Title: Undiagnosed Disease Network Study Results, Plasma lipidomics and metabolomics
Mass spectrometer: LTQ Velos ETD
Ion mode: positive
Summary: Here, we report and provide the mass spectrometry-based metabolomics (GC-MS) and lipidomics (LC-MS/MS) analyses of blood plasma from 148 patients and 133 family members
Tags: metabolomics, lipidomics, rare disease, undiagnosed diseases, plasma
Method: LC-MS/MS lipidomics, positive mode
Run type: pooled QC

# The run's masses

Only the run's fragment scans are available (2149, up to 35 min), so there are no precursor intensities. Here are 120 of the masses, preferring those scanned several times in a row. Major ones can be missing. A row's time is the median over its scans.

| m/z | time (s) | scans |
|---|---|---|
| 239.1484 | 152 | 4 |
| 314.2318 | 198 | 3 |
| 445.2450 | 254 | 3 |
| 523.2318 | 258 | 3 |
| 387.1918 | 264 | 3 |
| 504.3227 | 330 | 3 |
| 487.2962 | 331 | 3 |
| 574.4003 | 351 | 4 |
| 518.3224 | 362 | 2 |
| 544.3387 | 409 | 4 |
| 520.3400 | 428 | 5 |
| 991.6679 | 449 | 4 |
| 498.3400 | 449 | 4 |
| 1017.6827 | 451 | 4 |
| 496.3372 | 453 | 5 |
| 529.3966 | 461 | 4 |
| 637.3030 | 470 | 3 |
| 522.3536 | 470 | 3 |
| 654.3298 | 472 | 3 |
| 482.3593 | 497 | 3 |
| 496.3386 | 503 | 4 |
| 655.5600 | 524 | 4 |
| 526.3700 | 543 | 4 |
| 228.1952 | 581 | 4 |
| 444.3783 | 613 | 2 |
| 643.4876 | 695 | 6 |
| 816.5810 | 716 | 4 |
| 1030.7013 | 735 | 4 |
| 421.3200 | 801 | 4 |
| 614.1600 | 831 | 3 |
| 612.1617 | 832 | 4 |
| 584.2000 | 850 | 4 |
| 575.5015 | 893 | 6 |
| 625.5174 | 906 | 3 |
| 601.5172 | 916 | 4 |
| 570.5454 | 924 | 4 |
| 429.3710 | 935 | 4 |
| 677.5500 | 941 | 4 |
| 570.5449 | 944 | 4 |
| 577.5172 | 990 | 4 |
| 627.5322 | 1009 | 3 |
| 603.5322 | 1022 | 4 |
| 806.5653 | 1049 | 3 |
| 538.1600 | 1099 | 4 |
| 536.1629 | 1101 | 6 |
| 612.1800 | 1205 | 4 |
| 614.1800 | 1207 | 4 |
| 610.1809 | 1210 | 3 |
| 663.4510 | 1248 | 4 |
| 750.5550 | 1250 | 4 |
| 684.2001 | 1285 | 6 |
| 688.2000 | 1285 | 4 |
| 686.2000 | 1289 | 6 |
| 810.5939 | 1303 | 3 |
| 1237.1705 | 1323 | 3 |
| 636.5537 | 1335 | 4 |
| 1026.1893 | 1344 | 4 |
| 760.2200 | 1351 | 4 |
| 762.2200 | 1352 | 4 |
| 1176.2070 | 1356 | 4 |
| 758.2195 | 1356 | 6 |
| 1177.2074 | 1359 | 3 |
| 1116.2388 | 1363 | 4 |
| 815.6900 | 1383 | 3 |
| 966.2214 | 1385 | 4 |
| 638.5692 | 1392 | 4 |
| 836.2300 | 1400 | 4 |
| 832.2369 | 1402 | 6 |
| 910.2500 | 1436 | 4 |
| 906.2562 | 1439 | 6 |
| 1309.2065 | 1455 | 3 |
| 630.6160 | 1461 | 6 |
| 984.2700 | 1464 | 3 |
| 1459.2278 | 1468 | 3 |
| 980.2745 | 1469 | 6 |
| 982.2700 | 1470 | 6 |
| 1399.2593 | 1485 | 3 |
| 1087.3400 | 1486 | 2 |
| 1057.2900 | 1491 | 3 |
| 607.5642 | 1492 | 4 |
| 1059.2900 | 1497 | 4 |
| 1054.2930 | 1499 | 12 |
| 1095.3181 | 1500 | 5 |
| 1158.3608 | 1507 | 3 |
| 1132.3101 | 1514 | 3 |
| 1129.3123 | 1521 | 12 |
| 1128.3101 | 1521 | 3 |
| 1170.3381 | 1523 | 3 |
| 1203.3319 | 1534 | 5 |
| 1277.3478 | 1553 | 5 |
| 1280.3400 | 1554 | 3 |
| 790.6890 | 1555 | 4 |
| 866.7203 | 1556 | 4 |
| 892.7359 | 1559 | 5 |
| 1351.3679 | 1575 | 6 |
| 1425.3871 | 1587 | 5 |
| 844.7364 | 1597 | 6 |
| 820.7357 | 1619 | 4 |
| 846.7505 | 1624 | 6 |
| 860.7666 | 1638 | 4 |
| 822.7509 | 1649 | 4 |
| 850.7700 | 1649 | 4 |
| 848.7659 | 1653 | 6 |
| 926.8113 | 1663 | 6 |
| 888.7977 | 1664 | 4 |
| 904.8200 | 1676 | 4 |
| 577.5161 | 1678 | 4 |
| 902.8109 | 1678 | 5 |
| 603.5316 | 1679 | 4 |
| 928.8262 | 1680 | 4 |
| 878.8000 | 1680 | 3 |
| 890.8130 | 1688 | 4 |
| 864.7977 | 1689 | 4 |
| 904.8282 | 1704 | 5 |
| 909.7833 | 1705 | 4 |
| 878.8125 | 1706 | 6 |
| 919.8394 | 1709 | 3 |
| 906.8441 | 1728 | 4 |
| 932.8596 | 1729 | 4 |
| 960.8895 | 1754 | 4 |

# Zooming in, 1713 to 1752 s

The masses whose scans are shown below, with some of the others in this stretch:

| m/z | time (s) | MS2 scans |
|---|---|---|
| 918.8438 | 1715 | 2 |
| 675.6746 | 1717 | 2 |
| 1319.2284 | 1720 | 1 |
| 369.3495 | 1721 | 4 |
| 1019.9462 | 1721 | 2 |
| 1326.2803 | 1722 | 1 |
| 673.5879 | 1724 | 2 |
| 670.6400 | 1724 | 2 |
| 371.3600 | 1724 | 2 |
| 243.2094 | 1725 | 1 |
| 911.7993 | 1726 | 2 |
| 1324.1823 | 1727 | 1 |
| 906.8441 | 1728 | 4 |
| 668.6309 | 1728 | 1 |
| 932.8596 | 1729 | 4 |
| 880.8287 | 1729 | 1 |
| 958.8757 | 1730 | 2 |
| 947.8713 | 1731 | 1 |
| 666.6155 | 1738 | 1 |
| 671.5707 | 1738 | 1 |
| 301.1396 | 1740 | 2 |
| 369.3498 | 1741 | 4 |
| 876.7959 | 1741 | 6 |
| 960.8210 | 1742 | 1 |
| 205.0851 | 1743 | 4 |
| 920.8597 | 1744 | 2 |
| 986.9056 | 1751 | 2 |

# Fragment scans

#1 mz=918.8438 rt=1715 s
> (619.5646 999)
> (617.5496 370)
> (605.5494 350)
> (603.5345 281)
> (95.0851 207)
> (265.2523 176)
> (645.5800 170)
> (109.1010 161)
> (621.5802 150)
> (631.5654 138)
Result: Peaks explained: 619.5646 C40H75O4+, 617.5496 C40H73O4+, 605.5494 C39H73O4+, 603.5345 C39H71O4+, 265.2523 C18H33O+, 95.0851 C7H11+. Level 3: TG 55:2 | C58H108O6 | [M+NH4]+.

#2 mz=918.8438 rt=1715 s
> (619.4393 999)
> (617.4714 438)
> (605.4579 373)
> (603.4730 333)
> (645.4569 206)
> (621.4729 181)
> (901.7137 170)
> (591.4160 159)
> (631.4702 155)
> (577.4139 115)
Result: Tentative composition C58H112NO6+. A better scan would help confirm this. Some main peaks are unassigned, so the spectrum may be mixed.

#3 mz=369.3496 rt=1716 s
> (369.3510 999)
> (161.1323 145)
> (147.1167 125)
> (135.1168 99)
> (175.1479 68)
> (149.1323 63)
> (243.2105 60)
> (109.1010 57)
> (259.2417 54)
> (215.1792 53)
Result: Composition C27H45+; not identified further.

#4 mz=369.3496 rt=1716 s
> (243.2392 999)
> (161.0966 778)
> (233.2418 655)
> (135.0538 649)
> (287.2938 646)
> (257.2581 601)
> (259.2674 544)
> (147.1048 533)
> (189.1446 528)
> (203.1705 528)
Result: Composition C27H45+; not identified further. A better scan would help confirm this. Some main peaks are unassigned, so the spectrum may be mixed.

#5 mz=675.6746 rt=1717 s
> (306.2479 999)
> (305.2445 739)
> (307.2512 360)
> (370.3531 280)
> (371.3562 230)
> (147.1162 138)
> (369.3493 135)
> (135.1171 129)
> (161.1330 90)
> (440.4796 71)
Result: Small ions: 161.1330 C12H17+, 147.1162 C11H15+, 135.1171 C10H15+. Formula: undetermined. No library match.

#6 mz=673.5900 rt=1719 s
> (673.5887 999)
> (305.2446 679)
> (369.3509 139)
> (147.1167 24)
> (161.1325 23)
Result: Assigned product ions: 369.3509 C27H45+, 305.2446 C18H34NaO2+. C45H78NaO2+; most likely C45H78O2 as [M+Na]+. No structure assigned.

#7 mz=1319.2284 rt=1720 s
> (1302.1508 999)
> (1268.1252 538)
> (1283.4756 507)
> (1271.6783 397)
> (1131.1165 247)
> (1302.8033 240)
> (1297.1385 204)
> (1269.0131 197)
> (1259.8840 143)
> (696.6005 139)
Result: Tentative composition C90H160NO4+. Another ion of the same compound would help confirm this.

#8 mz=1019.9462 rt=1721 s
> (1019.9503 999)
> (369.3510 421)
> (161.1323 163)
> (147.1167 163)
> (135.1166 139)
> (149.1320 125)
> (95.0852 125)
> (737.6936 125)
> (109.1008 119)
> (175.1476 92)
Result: C72H123O2+; most likely C72H122O2 as [M+H]+. No structure assigned. A better scan would help confirm this.
Ranked candidates for C72H122O2 [M+H]+:
  CC(C)CCCC(C)C1CCC2C3CC=C4CC(CCCCCCCCC=CCCCCCCCC(=O)OC5CCC6(C)C(=CCC7C6CCC6(C)C(C(C)CCCC(C)C)CCC76)C5)CCC4(C)C3CCC12C, p=0.25
  none of these, p=0.75

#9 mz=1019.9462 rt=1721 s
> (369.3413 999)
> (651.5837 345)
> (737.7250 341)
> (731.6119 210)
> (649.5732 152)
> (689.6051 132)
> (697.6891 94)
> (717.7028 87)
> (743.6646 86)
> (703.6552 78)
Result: Tentative composition C72H123O2+. A better scan would help confirm this. Some main peaks are unassigned, so the spectrum may be mixed.

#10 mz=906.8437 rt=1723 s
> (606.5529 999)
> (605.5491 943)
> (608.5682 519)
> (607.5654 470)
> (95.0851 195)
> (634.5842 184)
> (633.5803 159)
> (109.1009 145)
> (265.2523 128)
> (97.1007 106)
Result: Fragment formulas: 633.5803 C41H77O4+, 607.5654 C39H75O4+, 605.5491 C39H73O4+, 265.2523 C18H33O+, 109.1009 C8H13+, 95.0851 C7H11+. triacylglycerol; TG 54:1; C57H108O6; [M+NH4]+.

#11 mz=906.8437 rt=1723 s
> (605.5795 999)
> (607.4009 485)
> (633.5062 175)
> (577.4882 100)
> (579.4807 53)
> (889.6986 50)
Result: Tentative composition C57H112NO6+.

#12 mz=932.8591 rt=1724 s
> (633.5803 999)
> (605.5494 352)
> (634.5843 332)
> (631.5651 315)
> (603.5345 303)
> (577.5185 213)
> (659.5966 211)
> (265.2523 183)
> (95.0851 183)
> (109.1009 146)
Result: Fragments: 633.5803 C41H77O4+, 631.5651 C41H75O4+, 605.5494 C39H73O4+, 603.5345 C39H71O4+. Level 3: TG 56:2 | C59H110O6 | [M+NH4]+. Only the total of carbons and double bonds is known.

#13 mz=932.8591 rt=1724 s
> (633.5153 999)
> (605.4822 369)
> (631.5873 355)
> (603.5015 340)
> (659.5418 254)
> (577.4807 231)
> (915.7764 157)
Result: Assigned product ions: 631.5873 C38H79O6+, 577.4807 C36H65O5+. Tentative composition C59H114NO6+. Some main peaks are unassigned, so the spectrum may be mixed.

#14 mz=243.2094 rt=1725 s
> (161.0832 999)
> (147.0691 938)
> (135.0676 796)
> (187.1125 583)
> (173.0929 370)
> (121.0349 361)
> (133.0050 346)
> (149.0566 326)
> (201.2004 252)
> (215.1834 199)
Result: Composition C18H27+; not identified further. A better scan would help confirm this. Some main peaks are unassigned, so the spectrum may be mixed.

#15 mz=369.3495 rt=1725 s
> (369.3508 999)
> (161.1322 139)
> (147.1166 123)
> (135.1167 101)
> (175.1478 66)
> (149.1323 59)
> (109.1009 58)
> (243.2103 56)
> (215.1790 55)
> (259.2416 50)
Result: Assigned product ions: 175.1478 C13H19+, 161.1322 C12H17+, 147.1166 C11H15+, 135.1167 C10H15+. Composition C27H45+; not identified further.

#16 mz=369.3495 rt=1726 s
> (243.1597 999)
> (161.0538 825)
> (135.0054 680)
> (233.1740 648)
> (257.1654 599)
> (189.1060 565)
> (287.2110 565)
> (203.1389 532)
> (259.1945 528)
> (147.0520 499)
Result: Composition C27H45+; not identified further. A better scan would help confirm this. Some main peaks are unassigned, so the spectrum may be mixed.

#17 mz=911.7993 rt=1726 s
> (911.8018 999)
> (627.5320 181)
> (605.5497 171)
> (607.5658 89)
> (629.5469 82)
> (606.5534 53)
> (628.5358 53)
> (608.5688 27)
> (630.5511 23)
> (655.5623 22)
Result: Appears at about the same time as scan 10, and together they fit one molecule, C57H108O6, as [M+NH4]+ there and [M+Na]+ here. The ion is then C57H108NaO6+.

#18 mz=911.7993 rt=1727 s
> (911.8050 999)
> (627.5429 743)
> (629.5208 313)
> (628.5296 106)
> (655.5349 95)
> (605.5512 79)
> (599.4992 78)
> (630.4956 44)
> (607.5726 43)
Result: Comes out with scan 10, and together they fit one molecule, C57H108O6, as [M+NH4]+ there and [M+Na]+ here. From this scan alone: Tentative composition C59H107O6+. Another ion of the same compound would help confirm this. Some main peaks are unassigned, so the spectrum may be mixed.

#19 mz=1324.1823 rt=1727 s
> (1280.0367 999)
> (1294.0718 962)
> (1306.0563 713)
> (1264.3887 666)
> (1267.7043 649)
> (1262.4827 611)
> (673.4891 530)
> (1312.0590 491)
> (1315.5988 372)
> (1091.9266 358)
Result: Composition C90H156NaO4+; not identified further. Another ion of the same compound would help confirm this.

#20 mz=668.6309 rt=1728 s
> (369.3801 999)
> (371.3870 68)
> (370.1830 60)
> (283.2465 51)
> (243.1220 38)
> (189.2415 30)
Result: Elutes with scan 6, and the two masses fit one molecule, C45H78O2, as [M+Na]+ there and [M+NH4]+ here. The ion is then C45H82NO2+.

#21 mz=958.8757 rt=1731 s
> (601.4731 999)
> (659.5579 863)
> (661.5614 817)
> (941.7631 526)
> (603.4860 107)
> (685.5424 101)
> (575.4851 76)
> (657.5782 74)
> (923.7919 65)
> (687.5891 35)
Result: Assigned ions: 659.5579 C42H75O5+, 657.5782 C43H77O4+. Tentative composition C61H116NO6+.

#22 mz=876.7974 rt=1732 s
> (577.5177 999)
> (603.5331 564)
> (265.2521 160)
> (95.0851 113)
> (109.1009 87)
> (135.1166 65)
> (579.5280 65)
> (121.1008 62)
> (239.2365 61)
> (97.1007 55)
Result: Assigned product ions: 603.5331 C39H71O4+, 577.5177 C37H69O4+, 265.2521 C18H33O+, 95.0851 C7H11+. [M+NH4]+ of TG 52:2, C55H102O6 (rule-based lipid annotation).

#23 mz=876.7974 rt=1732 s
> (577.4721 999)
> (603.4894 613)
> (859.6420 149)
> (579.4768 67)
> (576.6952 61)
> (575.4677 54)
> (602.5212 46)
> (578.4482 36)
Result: Tentative composition C55H106NO6+. A better scan would help confirm this.

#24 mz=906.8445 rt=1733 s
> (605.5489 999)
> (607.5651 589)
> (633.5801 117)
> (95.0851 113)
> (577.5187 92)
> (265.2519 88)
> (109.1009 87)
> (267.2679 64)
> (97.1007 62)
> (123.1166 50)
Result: Assigned product ions: 633.5801 C41H77O4+, 607.5651 C39H75O4+, 605.5489 C39H73O4+. Lipid: TG 54:1 (C57H108O6, [M+NH4]+). Only the total of carbons and double bonds is known.

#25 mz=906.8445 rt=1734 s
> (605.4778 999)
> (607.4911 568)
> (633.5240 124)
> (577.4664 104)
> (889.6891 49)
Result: Tentative composition C57H112NO6+. Some main peaks are unassigned, so the spectrum may be mixed.

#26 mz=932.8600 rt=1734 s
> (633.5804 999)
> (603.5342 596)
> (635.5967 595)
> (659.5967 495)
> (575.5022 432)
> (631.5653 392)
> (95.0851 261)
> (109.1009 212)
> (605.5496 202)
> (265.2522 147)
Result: triacylglycerol; TG 56:2; C59H110O6; [M+NH4]+. Only the total of carbons and double bonds is known.

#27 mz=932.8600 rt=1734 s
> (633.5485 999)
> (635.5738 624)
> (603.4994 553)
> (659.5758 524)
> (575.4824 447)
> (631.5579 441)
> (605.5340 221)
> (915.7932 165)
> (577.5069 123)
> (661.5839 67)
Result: Tentative composition C59H114NO6+. Some main peaks are unassigned, so the spectrum may be mixed.

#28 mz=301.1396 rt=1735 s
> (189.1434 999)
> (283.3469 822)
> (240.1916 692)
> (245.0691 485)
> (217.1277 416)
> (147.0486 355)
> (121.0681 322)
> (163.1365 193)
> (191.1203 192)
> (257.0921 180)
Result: Tentative composition C16H22NaO4+. A better scan would help confirm this.

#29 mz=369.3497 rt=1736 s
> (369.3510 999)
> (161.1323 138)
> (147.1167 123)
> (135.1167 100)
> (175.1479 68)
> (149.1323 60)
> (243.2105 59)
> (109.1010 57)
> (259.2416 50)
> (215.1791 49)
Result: Composition C27H45+; not identified further.

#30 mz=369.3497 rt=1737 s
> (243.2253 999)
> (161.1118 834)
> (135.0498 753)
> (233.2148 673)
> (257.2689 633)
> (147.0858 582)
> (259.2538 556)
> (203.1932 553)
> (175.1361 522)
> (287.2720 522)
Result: Composition C27H45+; not identified further. A better scan would help confirm this. Some main peaks are unassigned, so the spectrum may be mixed.

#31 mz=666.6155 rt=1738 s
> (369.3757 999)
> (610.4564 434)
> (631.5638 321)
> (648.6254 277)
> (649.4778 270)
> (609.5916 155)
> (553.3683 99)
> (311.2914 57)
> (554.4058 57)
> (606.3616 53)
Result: Tentative composition C45H80NO2+. A better scan would help confirm this.

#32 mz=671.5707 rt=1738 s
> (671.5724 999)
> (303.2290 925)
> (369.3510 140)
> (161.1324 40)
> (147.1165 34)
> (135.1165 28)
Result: Assigned product ions: 369.3510 C27H45+, 303.2290 C18H32NaO2+. A weak lead: CE 18:2, C45H76O2, [M+Na]+.

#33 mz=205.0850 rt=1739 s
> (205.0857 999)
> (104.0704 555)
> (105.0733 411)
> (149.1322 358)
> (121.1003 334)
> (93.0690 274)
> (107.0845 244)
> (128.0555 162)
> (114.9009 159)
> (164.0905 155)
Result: Composition C12H13O3+; not identified further. A better scan would help confirm this.

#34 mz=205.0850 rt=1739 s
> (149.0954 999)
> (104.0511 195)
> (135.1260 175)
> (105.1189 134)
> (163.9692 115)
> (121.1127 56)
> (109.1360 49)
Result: Tentative composition C12H13O3+.
Ranked candidates for C12H12O3 [M+H]+:
  4-ethyl-7-methoxycoumarin, CCc1cc(=O)oc2cc(OC)ccc12, p=0.38
  none of these, p=0.62

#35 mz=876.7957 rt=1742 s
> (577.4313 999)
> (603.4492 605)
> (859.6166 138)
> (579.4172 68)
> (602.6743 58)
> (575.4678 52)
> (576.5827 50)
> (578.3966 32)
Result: Tentative composition C55H106NO6+. Some main peaks are unassigned, so the spectrum may be mixed.

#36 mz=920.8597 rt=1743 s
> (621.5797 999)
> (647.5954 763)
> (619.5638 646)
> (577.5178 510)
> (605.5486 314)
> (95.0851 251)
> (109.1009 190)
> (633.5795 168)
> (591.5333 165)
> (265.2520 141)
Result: Fragment formulas: 647.5954 C42H79O4+, 621.5797 C40H77O4+, 619.5638 C40H75O4+. [M+NH4]+ of TG 55:1, C58H110O6 (rule-based lipid annotation).

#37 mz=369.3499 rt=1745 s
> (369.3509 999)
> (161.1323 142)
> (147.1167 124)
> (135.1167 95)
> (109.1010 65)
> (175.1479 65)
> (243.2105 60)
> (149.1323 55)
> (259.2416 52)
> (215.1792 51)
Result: Peaks explained: 161.1323 C12H17+, 147.1167 C11H15+. Composition C27H45+; not identified further.

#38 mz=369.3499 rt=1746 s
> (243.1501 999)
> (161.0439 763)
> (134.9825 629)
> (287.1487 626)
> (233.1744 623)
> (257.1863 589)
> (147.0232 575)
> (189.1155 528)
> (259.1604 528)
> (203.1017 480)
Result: Tentative composition C27H45+. A better scan would help confirm this. Some main peaks are unassigned, so the spectrum may be mixed.

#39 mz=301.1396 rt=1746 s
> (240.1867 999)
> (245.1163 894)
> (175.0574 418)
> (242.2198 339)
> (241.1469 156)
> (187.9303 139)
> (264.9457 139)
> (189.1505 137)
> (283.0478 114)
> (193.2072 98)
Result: Tentative composition C16H22NaO4+. A better scan would help confirm this.

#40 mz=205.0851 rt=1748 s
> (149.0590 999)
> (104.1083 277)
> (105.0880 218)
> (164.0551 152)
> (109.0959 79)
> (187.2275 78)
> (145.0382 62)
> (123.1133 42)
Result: Tentative composition C12H13O3+.

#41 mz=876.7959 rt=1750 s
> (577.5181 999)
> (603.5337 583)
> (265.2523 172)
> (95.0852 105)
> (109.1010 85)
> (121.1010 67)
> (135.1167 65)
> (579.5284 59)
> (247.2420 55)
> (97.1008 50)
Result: Fragment formulas: 603.5337 C39H71O4+, 577.5181 C37H69O4+, 265.2523 C18H33O+. Lipid: TG 52:2 (C55H102O6, [M+NH4]+).

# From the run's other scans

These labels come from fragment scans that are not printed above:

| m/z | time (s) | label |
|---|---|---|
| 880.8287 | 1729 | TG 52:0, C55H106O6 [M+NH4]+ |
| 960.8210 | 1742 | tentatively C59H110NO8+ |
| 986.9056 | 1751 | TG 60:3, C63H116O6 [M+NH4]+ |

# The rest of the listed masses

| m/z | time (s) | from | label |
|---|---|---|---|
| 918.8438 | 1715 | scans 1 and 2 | TG 55:2, C58H108O6 [M+NH4]+ |
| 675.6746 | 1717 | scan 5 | unknown |
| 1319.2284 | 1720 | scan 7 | tentatively C90H160NO4+ |
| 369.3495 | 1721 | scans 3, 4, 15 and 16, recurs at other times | C27H45+ (perhaps background, or a peak's tail) |
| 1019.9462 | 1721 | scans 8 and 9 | probably C72H122O2 [M+H]+ |
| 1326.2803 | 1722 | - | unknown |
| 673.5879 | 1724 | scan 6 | probably C45H78O2 [M+Na]+ |
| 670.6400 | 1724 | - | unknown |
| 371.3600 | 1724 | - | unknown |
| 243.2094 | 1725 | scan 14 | probably C18H27+ (the spectrum may be mixed) |
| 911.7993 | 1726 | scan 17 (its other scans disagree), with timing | probably [M+Na]+ of the molecule that gives 906.8441 (TG 54:1) |
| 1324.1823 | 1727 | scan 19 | probably C90H156NaO4+ |
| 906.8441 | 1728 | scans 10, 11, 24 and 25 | TG 54:1, C57H108O6 [M+NH4]+ |
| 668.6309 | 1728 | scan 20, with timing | probably [M+NH4]+ of the molecule that gives 673.5879 (C45H78O2) |
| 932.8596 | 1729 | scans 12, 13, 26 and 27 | TG 56:2, C59H110O6 [M+NH4]+ |
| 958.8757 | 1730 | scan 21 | tentatively C61H116NO6+ |
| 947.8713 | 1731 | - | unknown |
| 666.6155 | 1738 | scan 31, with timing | probably [M+NH4]+ of the molecule that gives 671.5707 (tentatively CE 18:2) |
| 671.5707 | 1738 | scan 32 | tentatively CE 18:2, C45H76O2 [M+Na]+ |
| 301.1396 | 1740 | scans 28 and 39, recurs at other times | tentatively C16H22NaO4+ (perhaps background, or a peak's tail) |
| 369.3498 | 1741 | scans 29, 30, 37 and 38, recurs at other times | C27H45+ (perhaps background, or a peak's tail) |
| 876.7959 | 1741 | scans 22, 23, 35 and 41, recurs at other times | TG 52:2, C55H102O6 [M+NH4]+ (perhaps background, or a peak's tail) |
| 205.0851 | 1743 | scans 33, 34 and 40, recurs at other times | probably C12H13O3+ (perhaps background, or a peak's tail) |
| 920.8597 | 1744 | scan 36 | TG 55:1, C58H110O6 [M+NH4]+ |

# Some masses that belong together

- At 1724 s, 2 masses probably come from one molecule, C45H78O2: 673.5879 [M+Na]+ and 668.6309 [M+NH4]+.
- At 1728 s, 2 masses probably come from one molecule, TG 54:1 (C57H108O6): 906.8441 [M+NH4]+ and 911.7993 [M+Na]+.
- At 1738 s, 2 masses probably come from one molecule, tentatively CE 18:2 (C45H76O2): 671.5707 [M+Na]+ and 666.6155 [M+NH4]+.